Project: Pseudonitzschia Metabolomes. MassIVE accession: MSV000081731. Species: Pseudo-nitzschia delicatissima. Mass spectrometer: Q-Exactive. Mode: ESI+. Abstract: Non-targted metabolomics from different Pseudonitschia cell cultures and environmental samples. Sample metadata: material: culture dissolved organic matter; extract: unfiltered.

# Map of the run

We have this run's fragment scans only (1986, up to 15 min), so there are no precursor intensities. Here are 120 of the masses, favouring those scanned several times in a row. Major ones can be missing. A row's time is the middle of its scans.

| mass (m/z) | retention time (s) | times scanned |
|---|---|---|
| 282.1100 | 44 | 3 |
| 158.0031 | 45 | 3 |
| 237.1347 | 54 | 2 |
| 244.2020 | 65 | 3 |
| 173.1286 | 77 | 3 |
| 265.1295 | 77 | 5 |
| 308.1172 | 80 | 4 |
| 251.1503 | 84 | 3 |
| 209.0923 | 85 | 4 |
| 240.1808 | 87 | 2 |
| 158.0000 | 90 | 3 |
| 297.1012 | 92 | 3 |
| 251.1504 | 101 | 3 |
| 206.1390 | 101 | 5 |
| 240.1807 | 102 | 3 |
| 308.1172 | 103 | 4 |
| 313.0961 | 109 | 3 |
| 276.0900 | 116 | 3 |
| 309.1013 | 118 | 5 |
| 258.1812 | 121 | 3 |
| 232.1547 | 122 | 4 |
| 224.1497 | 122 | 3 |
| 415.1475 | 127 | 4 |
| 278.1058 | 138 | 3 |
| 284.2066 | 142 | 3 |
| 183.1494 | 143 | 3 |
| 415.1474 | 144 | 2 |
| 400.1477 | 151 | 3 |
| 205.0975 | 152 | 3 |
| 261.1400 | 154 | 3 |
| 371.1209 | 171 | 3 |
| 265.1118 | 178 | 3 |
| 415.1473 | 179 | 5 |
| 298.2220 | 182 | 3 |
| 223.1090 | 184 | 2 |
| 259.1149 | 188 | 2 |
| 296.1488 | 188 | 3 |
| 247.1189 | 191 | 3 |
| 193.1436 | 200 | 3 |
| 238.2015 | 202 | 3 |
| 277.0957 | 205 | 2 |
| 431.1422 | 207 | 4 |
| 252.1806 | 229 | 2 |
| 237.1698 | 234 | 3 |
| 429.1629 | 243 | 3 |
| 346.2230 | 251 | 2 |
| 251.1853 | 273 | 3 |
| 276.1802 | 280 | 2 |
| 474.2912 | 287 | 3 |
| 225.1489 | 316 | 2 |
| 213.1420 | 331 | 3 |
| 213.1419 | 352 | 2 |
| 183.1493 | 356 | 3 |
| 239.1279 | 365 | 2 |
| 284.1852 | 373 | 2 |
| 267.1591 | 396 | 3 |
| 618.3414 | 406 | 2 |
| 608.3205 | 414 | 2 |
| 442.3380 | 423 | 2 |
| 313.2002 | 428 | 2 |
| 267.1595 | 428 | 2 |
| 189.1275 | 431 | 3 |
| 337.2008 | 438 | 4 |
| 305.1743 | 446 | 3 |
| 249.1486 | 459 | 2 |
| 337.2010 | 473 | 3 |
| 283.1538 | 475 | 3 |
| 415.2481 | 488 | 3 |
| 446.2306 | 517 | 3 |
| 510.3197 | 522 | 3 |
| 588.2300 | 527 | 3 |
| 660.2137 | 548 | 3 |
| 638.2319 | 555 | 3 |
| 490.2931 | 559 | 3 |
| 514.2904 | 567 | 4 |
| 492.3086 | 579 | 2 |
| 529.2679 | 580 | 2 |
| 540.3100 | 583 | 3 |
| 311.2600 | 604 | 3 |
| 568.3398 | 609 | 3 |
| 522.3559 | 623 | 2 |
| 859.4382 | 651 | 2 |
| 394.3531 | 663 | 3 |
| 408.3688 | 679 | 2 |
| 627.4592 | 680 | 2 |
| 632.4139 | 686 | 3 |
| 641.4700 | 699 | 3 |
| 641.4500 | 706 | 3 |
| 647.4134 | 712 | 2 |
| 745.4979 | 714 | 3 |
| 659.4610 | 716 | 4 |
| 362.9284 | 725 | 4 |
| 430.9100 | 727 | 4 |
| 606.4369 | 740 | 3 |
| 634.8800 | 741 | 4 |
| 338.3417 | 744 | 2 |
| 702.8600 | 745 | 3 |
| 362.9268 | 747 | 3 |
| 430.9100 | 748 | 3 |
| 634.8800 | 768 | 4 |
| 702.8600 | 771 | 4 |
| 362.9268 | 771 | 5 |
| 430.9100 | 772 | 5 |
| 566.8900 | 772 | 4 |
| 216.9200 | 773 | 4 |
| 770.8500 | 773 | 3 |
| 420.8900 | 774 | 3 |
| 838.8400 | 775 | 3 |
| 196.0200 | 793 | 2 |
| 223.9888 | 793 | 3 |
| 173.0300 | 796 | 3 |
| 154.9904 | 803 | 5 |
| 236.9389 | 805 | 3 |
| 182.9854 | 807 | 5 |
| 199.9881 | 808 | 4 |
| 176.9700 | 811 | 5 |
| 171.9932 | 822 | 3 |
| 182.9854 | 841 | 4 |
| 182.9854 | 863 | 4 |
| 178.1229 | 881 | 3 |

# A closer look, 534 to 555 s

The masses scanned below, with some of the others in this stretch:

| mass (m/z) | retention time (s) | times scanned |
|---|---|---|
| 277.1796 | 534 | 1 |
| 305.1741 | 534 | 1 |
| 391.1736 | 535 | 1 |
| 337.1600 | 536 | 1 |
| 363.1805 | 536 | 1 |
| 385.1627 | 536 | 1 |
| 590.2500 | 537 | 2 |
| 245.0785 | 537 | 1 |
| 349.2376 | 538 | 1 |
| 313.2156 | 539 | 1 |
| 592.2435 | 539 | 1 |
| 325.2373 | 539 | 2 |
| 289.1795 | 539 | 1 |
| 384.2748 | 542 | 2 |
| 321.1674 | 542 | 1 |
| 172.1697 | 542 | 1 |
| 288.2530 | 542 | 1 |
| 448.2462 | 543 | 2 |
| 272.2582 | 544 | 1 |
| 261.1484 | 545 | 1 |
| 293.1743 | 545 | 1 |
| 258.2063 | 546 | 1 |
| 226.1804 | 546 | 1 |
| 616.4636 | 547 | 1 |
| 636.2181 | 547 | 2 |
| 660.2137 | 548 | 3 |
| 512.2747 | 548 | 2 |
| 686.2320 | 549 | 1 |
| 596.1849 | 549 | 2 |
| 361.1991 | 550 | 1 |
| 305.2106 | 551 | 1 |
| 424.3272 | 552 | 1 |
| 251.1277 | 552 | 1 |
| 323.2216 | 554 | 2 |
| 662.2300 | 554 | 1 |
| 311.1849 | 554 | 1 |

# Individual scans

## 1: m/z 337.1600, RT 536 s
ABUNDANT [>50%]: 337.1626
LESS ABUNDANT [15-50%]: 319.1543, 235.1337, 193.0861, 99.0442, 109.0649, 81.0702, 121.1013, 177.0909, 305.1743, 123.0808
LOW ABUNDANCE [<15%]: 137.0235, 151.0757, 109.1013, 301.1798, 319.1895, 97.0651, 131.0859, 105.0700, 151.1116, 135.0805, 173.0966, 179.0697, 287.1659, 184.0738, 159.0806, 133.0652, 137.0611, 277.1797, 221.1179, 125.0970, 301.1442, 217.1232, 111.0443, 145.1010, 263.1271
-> By mass alone: 145.1010 C11H13+, 135.0805 C9H11O+, 131.0859 C10H11+, 125.0970 C8H13O+, 123.0808 C8H11O+, 121.1013 C9H13+, 111.0443 C6H7O2+, 109.1013 C8H13+, 109.0649 C7H9O+, 105.0700 C8H9+, 99.0442 C5H7O2+, 97.0651 C6H9O+, 81.0702 C6H9+.

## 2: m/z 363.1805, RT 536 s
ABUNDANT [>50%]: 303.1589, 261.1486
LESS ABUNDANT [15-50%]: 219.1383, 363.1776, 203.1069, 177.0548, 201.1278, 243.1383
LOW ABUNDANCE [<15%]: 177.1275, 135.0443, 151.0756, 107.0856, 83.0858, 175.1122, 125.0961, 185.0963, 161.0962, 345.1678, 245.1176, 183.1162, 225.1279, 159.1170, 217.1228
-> C20H27O6+; most likely C20H26O6 as [M+H]+. No structure assigned. Confidence 0.83.
Peak assignments:
  m/z 83.0858 C6H11+
  m/z 107.0856 C8H11+
  m/z 125.0961 C8H13O+
  m/z 135.0443 C8H7O2+
  m/z 151.0756 C9H11O2+
  m/z 159.1170 C12H15+
  m/z 161.0962 C11H13O+
  m/z 175.1122 C12H15O+ (C8H12O5 lost)
  m/z 177.0548 C10H9O3+ (C10H18O3 lost)
  m/z 177.1275 C12H17O+ (C8H10O5 lost)
  m/z 183.1162 C14H15+ (C6H12O6 lost)
  m/z 185.0963 C13H13O+ (C7H14O5 lost)
  m/z 201.1278 C14H17O+ (C6H10O5 lost)
  m/z 203.1069 C13H15O2+ (C7H12O4 lost)
  m/z 217.1228 C14H17O2+ (C6H10O4 lost)
  m/z 219.1383 C14H19O2+ (C6H8O4 lost)
  m/z 225.1279 C16H17O+ (C4H10O5 lost)
  m/z 243.1383 C16H19O2+ (C4H8O4 lost)
  m/z 245.1176 C15H17O3+ (C5H10O3 lost)
  m/z 261.1486 C16H21O3+ (C4H6O3 lost)
  m/z 303.1589 C18H23O4+ (C2H4O2 lost)
  m/z 363.1776 C20H27O6+ precursor

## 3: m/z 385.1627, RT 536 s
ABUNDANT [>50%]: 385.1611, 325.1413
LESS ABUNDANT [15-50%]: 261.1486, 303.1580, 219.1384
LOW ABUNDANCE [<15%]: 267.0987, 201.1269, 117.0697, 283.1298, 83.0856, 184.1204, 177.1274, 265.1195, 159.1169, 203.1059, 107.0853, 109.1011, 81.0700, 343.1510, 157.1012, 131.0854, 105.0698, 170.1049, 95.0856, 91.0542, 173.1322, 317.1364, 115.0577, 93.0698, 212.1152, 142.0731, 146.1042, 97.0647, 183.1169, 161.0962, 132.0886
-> Appears at about the same time as scan 2, and the two masses fit one molecule, C20H26O6, as [M+H]+ there and [M+Na]+ here. So this ion is probably C20H26NaO6+.
Peak assignments:
  m/z 81.0700 C6H9+
  m/z 83.0856 C6H11+
  m/z 91.0542 C7H7+
  m/z 93.0698 C7H9+
  m/z 95.0856 C7H11+
  m/z 97.0647 C6H9O+
  m/z 105.0698 C8H9+
  m/z 107.0853 C8H11+
  m/z 109.1011 C8H13+
  m/z 117.0697 C9H9+
  m/z 131.0854 C10H11+
  m/z 157.1012 C12H13+
  m/z 159.1169 C12H15+
  m/z 161.0962 C11H13O+
  m/z 173.1322 C13H17+
  m/z 177.1274 C12H17O+
  m/z 183.1169 C14H15+
  m/z 201.1269 C14H17O+ (C6H9NaO5 lost)
  m/z 219.1384 C14H19O2+ (C6H7NaO4 lost)
  m/z 261.1486 C16H21O3+ (C4H5NaO3 lost)
  m/z 265.1195 C16H18NaO2+ (C4H8O4 lost)
  m/z 267.0987 C15H16NaO3+ (C5H10O3 lost)
  m/z 283.1298 C16H20NaO3+ (C4H6O3 lost)
  m/z 317.1364 C16H22NaO5+ (C4H4O lost)
  m/z 325.1413 C18H22NaO4+ (C2H4O2 lost)
  m/z 343.1510 C18H24NaO5+ (C2H2O lost)
  m/z 385.1611 C20H26NaO6+ precursor

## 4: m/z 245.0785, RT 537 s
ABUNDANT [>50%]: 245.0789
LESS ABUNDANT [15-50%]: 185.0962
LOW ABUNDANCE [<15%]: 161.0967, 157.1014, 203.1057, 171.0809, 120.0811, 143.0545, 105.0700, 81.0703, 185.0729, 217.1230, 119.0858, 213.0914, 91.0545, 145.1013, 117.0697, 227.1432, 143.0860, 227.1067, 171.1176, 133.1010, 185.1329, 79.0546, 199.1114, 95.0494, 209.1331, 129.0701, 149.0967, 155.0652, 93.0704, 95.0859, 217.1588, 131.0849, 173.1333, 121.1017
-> By mass alone: 149.0967 C10H13O+, 145.1013 C11H13+, 143.0860 C11H11+, 133.1010 C10H13+, 129.0701 C10H9+, 121.1017 C9H13+, 119.0858 C9H11+, 117.0697 C9H9+, 105.0700 C8H9+, 95.0859 C7H11+, 95.0494 C6H7O+, 93.0704 C7H9+, 91.0545 C7H7+, 81.0703 C6H9+, 79.0546 C6H7+.

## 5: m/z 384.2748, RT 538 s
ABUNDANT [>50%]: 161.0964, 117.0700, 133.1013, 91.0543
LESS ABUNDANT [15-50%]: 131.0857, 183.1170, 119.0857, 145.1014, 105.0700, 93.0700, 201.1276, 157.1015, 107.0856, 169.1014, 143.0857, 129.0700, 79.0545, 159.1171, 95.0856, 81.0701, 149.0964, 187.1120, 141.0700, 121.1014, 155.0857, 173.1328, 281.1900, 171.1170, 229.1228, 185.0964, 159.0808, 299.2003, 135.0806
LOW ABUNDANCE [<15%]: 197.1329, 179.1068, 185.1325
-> C21H38NO5+; most likely C21H34O5 as [M+NH4]+. No structure assigned. Confidence 0.98.
Peak assignments:
  m/z 79.0545 C6H7+
  m/z 81.0701 C6H9+
  m/z 91.0543 C7H7+
  m/z 93.0700 C7H9+
  m/z 95.0856 C7H11+
  m/z 105.0700 C8H9+
  m/z 107.0856 C8H11+
  m/z 117.0700 C9H9+
  m/z 119.0857 C9H11+
  m/z 121.1014 C9H13+
  m/z 129.0700 C10H9+
  m/z 131.0857 C10H11+
  m/z 133.1013 C10H13+
  m/z 135.0806 C9H11O+
  m/z 141.0700 C11H9+
  m/z 143.0857 C11H11+
  m/z 145.1014 C11H13+
  m/z 149.0964 C10H13O+
  m/z 155.0857 C12H11+
  m/z 157.1015 C12H13+
  m/z 159.0808 C11H11O+
  m/z 159.1171 C12H15+
  m/z 161.0964 C11H13O+
  m/z 169.1014 C13H13+
  m/z 171.1170 C13H15+
  m/z 173.1328 C13H17+
  m/z 179.1068 C11H15O2+
  m/z 183.1170 C14H15+
  m/z 185.0964 C13H13O+
  m/z 185.1325 C14H17+
  m/z 187.1120 C13H15O+
  m/z 197.1329 C15H17+
  m/z 201.1276 C14H17O+
  m/z 281.1900 C20H25O+
  m/z 299.2003 C20H27O2+

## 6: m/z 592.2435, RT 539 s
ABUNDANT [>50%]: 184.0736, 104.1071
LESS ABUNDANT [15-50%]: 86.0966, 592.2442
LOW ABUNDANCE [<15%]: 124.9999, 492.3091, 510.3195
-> By mass alone: 104.1071 C5H14NO+, 86.0966 C5H12N+. Commonly read as 104.1071 (choline), though other structures fit.

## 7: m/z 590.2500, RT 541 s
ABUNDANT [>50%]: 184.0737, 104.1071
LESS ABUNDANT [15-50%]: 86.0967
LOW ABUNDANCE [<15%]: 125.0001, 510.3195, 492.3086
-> By mass alone: 104.1071 C5H14NO+, 86.0967 C5H12N+. Commonly read as 104.1071 (choline), though other structures fit.

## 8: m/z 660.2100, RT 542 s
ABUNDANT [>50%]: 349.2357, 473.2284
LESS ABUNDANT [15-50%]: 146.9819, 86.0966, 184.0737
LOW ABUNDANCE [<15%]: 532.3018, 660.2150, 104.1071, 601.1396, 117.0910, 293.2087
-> By mass alone: 104.1071 C5H14NO+, 86.0966 C5H12N+.

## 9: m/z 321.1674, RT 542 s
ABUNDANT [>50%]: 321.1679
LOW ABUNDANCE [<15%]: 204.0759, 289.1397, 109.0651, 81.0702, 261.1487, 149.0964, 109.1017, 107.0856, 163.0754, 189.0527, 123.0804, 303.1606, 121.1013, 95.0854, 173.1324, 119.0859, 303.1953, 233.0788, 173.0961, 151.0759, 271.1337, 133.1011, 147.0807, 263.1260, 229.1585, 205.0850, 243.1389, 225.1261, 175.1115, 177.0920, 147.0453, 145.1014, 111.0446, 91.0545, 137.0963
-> Best ion formula, uncertain: C16H26NaO5+. Confidence 0.72.
Peak assignments:
  m/z 81.0702 C6H9+
  m/z 91.0545 C7H7+
  m/z 95.0854 C7H11+
  m/z 107.0856 C8H11+
  m/z 109.0651 C7H9O+
  m/z 109.1017 C8H13+
  m/z 111.0446 C6H7O2+
  m/z 119.0859 C9H11+
  m/z 121.1013 C9H13+
  m/z 123.0804 C8H11O+ (C8H15NaO4 lost)
  m/z 133.1011 C10H13+ (C6H13NaO5 lost)
  m/z 137.0963 C9H13O+ (C7H13NaO4 lost)
  m/z 145.1014 C11H13+
  m/z 147.0807 C10H11O+
  m/z 149.0964 C10H13O+ (C6H13NaO4 lost)
  m/z 151.0759 C9H11O2+ (C7H15NaO3 lost)
  m/z 163.0754 C10H11O2+
  m/z 173.0961 C12H13O+
  m/z 173.1324 C13H17+
  m/z 175.1115 C12H15O+
  m/z 177.0920 C11H13O2+
  m/z 189.0527 C9H10NaO3+ (C7H16O2 lost)
  m/z 204.0759 C10H13NaO3+•
  m/z 229.1585 C16H21O+
  m/z 233.0788 C11H14NaO4+ (C5H12O lost)
  m/z 243.1389 C16H19O2+
  m/z 261.1487 C16H21O3+
  m/z 263.1260 C13H20NaO4+ (C3H6O lost)
  m/z 321.1679 C16H26NaO5+ precursor

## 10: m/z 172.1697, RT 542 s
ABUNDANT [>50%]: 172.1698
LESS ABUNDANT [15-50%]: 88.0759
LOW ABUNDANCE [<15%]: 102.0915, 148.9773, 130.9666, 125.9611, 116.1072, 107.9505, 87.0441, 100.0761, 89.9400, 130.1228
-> C10H22NO+; most likely C10H21NO as [M+H]+. No structure assigned. Confidence 0.99.
Chance of each structure for C10H21NO [M+H]+:
  Decanamide, CCCCCCCCCC(N)=O 0.12
  N,N-Dimethyloctanamide, CCCCCCCC(=O)N(C)C 0.07
  other 0.81
Peak assignments:
  m/z 88.0759 C4H10NO+ (C6H12 lost)
  m/z 100.0761 C5H10NO+ (C5H12 lost)
  m/z 102.0915 C5H12NO+ (C5H10 lost)
  m/z 116.1072 C6H14NO+ (C4H8 lost)
  m/z 130.1228 C7H16NO+ (C3H6 lost)
  m/z 172.1698 C10H22NO+ precursor

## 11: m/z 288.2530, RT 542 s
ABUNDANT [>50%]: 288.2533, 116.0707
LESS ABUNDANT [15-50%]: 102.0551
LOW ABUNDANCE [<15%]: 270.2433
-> [M+H]+ of C16H33NO3; a weak lead is 2-(dodecylamino)-3-hydroxybutanoic acid, CCCCCCCCCCCCNC(C(=O)O)C(C)O or something close to it. Confidence 0.59.
Peak assignments:
  m/z 102.0551 C4H8NO2+ (C12H26O lost)
  m/z 116.0707 C5H10NO2+ (C11H24O lost)
  m/z 270.2433 C16H32NO2+ (H2O lost)
  m/z 288.2533 C16H34NO3+ precursor

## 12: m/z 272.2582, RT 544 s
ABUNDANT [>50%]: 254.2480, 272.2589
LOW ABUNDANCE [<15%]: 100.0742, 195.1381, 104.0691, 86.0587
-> Composition C16H34NO2+; not identified further. A better scan would help confirm this. Confidence 0.96.
Peak assignments:
  m/z 254.2480 C16H32NO+ (H2O lost)
  m/z 272.2589 C16H34NO2+ precursor

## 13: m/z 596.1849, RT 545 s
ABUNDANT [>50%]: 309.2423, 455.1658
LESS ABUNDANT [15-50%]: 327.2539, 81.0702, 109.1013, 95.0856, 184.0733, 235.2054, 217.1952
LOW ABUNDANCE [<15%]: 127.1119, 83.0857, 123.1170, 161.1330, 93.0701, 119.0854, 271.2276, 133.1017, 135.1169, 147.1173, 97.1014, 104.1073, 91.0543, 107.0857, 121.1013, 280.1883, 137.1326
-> Precursor loses C2H8NO4P to 455.1658. By mass alone: 161.1330 C12H17+, 147.1173 C11H15+, 135.1169 C10H15+, 133.1017 C10H13+, 127.1119 C8H15O+, 123.1170 C9H15+, 121.1013 C9H13+, 119.0854 C9H11+, 109.1013 C8H13+, 107.0857 C8H11+, 104.1073 C5H14NO+, 97.1014 C7H13+, 95.0856 C7H11+, 93.0701 C7H9+, 91.0543 C7H7+, 83.0857 C6H11+, 81.0702 C6H9+.

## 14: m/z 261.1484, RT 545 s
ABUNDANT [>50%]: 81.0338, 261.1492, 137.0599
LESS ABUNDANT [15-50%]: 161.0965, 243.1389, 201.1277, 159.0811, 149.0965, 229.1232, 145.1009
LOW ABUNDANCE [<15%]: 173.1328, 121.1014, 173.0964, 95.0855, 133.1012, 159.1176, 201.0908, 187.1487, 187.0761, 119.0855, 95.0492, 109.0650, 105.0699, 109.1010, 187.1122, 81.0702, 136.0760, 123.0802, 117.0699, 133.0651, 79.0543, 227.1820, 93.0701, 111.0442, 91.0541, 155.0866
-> Composition C16H21O3+; not identified further. Confidence 1.00.
Peak assignments:
  m/z 79.0543 C6H7+ (C10H14O3 lost)
  m/z 81.0338 C5H5O+ (C11H16O2 lost)
  m/z 81.0702 C6H9+ (C10H12O3 lost)
  m/z 91.0541 C7H7+ (C9H14O3 lost)
  m/z 93.0701 C7H9+ (C9H12O3 lost)
  m/z 95.0492 C6H7O+ (C10H14O2 lost)
  m/z 95.0855 C7H11+ (C9H10O3 lost)
  m/z 105.0699 C8H9+ (C8H12O3 lost)
  m/z 109.0650 C7H9O+ (C9H12O2 lost)
  m/z 109.1010 C8H13+ (C8H8O3 lost)
  m/z 111.0442 C6H7O2+ (C10H14O lost)
  m/z 117.0699 C9H9+ (C7H12O3 lost)
  m/z 119.0855 C9H11+ (C7H10O3 lost)
  m/z 121.1014 C9H13+ (C7H8O3 lost)
  m/z 123.0802 C8H11O+ (C8H10O2 lost)
  m/z 133.0651 C9H9O+ (C7H12O2 lost)
  m/z 133.1012 C10H13+ (C6H8O3 lost)
  m/z 137.0599 C8H9O2+ (C8H12O lost)
  m/z 145.1009 C11H13+ (C5H8O3 lost)
  m/z 149.0965 C10H13O+ (C6H8O2 lost)
  m/z 155.0866 C12H11+ (C4H10O3 lost)
  m/z 159.0811 C11H11O+ (C5H10O2 lost)
  m/z 159.1176 C12H15+ (C4H6O3 lost)
  m/z 161.0965 C11H13O+ (C5H8O2 lost)
  m/z 173.0964 C12H13O+ (C4H8O2 lost)
  m/z 173.1328 C13H17+ (C3H4O3 lost)
  m/z 187.0761 C12H11O2+ (C4H10O lost)
  m/z 187.1122 C13H15O+ (C3H6O2 lost)
  m/z 187.1487 C14H19+ (C2H2O3 lost)
  m/z 201.0908 C13H13O2+ (C3H8O lost)
  m/z 201.1277 C14H17O+ (C2H4O2 lost)
  m/z 229.1232 C15H17O2+ (CH4O lost)
  m/z 243.1389 C16H19O2+ (H2O lost)
  m/z 261.1492 C16H21O3+ precursor

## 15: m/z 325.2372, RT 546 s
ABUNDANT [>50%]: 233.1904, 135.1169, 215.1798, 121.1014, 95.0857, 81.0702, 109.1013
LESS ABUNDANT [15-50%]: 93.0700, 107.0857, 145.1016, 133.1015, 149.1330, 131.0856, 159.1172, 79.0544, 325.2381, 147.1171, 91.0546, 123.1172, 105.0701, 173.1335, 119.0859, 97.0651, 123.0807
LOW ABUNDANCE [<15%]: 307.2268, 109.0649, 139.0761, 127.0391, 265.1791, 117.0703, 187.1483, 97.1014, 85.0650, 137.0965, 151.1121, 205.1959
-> Probably MG 16:3, C19H32O4, as [M+H]+. Confidence 0.87.
Peak assignments:
  m/z 79.0544 C6H7+
  m/z 81.0702 C6H9+
  m/z 85.0650 C5H9O+
  m/z 91.0546 C7H7+
  m/z 93.0700 C7H9+
  m/z 95.0857 C7H11+
  m/z 97.0651 C6H9O+
  m/z 97.1014 C7H13+
  m/z 105.0701 C8H9+
  m/z 107.0857 C8H11+
  m/z 109.0649 C7H9O+
  m/z 109.1013 C8H13+
  m/z 117.0703 C9H9+
  m/z 119.0859 C9H11+
  m/z 121.1014 C9H13+
  m/z 123.0807 C8H11O+
  m/z 123.1172 C9H15+
  m/z 127.0391 C6H7O3+ (C13H26O lost)
  m/z 131.0856 C10H11+
  m/z 133.1015 C10H13+ (C9H20O4 lost)
  m/z 135.1169 C10H15+ (C9H18O4 lost)
  m/z 137.0965 C9H13O+ (C10H20O3 lost)
  m/z 139.0761 C8H11O2+ (C11H22O2 lost)
  m/z 145.1016 C11H13+
  m/z 147.1171 C11H15+ (C8H18O4 lost)
  m/z 149.1330 C11H17+ (C8H16O4 lost)
  m/z 151.1121 C10H15O+ (C9H18O3 lost)
  m/z 159.1172 C12H15+
  m/z 173.1335 C13H17+
  m/z 205.1959 C15H25+ (C4H8O4 lost)
  m/z 215.1798 C16H23+
  m/z 233.1904 C16H25O+ (C3H8O3 lost)
  m/z 265.1791 C16H25O3+ (C3H8O lost)
  m/z 307.2268 C19H31O3+ (H2O lost)
  m/z 325.2381 C19H33O4+ precursor

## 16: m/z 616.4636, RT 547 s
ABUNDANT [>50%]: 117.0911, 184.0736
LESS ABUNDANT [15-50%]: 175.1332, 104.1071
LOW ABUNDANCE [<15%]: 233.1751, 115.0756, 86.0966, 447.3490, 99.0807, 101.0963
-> By mass alone: 117.0911 C6H13O2+, 115.0756 C6H11O2+, 104.1071 C5H14NO+, 86.0966 C5H12N+. Commonly read as 104.1071 (choline), though other structures fit.

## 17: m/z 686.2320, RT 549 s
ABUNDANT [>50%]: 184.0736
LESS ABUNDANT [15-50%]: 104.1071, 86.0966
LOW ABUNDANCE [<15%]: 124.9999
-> By mass alone: 104.1071 C5H14NO+, 86.0966 C5H12N+. Commonly read as 104.1071 (choline), though other structures fit.

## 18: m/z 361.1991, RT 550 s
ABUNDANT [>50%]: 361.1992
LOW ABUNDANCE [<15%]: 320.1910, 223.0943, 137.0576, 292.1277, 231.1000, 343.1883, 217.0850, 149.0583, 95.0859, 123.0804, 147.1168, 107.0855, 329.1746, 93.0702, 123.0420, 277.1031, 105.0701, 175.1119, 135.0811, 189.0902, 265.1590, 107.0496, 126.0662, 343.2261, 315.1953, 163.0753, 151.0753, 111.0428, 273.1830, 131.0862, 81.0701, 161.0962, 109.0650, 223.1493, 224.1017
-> Best ion formula, uncertain: C19H30NaO5+. Confidence 0.86.
Chance of each structure for C19H30O5 [M+Na]+:
  idebenone, COC1=C(OC)C(=O)C(CCCCCCCCCCO)=C(C)C1=O 0.26
  Dodecyl gallate, CCCCCCCCCCCCOC(=O)c1cc(O)c(O)c(O)c1 0.06
  other 0.68
Peak assignments:
  m/z 81.0701 C6H9+
  m/z 93.0702 C7H9+
  m/z 95.0859 C7H11+
  m/z 105.0701 C8H9+
  m/z 107.0496 C7H7O+
  m/z 107.0855 C8H11+
  m/z 109.0650 C7H9O+
  m/z 123.0420 C5H8NaO2+
  m/z 123.0804 C8H11O+
  m/z 131.0862 C10H11+
  m/z 135.0811 C9H11O+
  m/z 137.0576 C6H10NaO2+
  m/z 147.1168 C11H15+
  m/z 149.0583 C7H10NaO2+
  m/z 151.0753 C9H11O2+
  m/z 161.0962 C11H13O+
  m/z 163.0753 C10H11O2+ (C9H19NaO3 lost)
  m/z 175.1119 C12H15O+ (C7H15NaO4 lost)
  m/z 223.0943 C10H16NaO4+ (C9H14O lost)
  m/z 223.1493 C17H19+
  m/z 231.1000 C12H16NaO3+ (C7H14O2 lost)
  m/z 265.1590 C19H21O+
  m/z 273.1830 C16H26NaO2+ (C3H4O3 lost)
  m/z 292.1277 C14H21NaO5+•
  m/z 343.1883 C19H28NaO4+ (H2O lost)
  m/z 361.1992 C19H30NaO5+ precursor

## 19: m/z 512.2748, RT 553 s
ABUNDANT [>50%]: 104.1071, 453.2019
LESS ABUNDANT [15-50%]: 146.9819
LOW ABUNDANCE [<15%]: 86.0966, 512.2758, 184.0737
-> A weak lead: LPC 16:3, C24H44NO7P, [M+Na]+. Confidence 0.52.
Peak assignments:
  m/z 86.0966 C5H12N+
  m/z 104.1071 C5H14NO+
  m/z 146.9819 C2H5NaO4P+
  m/z 453.2019 C21H35NaO7P+ (C3H9N lost)
  m/z 512.2758 C24H44NNaO7P+ precursor

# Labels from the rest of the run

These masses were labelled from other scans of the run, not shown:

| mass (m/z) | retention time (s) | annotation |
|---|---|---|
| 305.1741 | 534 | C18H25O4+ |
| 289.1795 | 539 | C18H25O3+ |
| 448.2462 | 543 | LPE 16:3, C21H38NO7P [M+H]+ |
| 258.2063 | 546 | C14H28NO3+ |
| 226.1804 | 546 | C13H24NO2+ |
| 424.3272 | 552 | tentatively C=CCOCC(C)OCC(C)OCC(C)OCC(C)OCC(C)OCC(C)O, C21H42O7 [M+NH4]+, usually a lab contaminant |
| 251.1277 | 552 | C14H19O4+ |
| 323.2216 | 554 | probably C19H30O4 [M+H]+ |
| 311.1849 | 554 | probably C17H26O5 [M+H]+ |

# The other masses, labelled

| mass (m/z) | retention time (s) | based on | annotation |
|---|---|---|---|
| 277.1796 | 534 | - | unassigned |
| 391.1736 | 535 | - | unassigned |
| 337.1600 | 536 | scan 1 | unassigned |
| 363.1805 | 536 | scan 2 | probably C20H26O6 [M+H]+ |
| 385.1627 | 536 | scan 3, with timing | probably [M+Na]+ of the molecule that gives 363.1805 (C20H26O6) |
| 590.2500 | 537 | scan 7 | unassigned |
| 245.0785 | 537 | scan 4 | unassigned |
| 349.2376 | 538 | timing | probably [M+H-H2O]+ of the molecule that gives 384.2748 (C21H34O5) |
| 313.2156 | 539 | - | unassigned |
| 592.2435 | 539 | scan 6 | unassigned |
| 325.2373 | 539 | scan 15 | likely MG 16:3, C19H32O4 [M+H]+ |
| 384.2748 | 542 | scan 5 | probably C21H34O5 [M+NH4]+ |
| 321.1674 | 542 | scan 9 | tentatively C16H26NaO5+ |
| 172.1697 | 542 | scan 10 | probably C10H21NO [M+H]+ |
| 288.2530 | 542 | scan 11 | tentatively 2-(dodecylamino)-3-hydroxybutanoic acid or an isomer, C16H33NO3 [M+H]+ |
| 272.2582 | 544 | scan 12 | probably C16H34NO2+ |
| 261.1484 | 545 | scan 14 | C16H21O3+ |
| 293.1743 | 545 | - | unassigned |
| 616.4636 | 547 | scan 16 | unassigned |
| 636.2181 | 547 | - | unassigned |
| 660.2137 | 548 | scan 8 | unassigned |
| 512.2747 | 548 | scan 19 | tentatively LPC 16:3, C24H44NO7P [M+Na]+ |
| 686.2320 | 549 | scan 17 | unassigned |
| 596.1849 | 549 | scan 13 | unassigned |
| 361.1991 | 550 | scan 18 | tentatively C19H30NaO5+ |
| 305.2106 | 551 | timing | probably [M+H-H2O]+ of the molecule that gives 323.2216 (C19H30O4) |
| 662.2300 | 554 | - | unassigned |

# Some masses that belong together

- At 536 s, 2 masses probably come from one molecule, C20H26O6: 363.1805 [M+H]+ and 385.1627 [M+Na]+.
- At 542 s, 2 masses probably come from one molecule, C21H34O5: 384.2748 [M+NH4]+ and 349.2376 [M+H-H2O]+.
- At 554 s, 2 masses probably come from one molecule, C19H30O4: 323.2216 [M+H]+ and 305.2106 [M+H-H2O]+.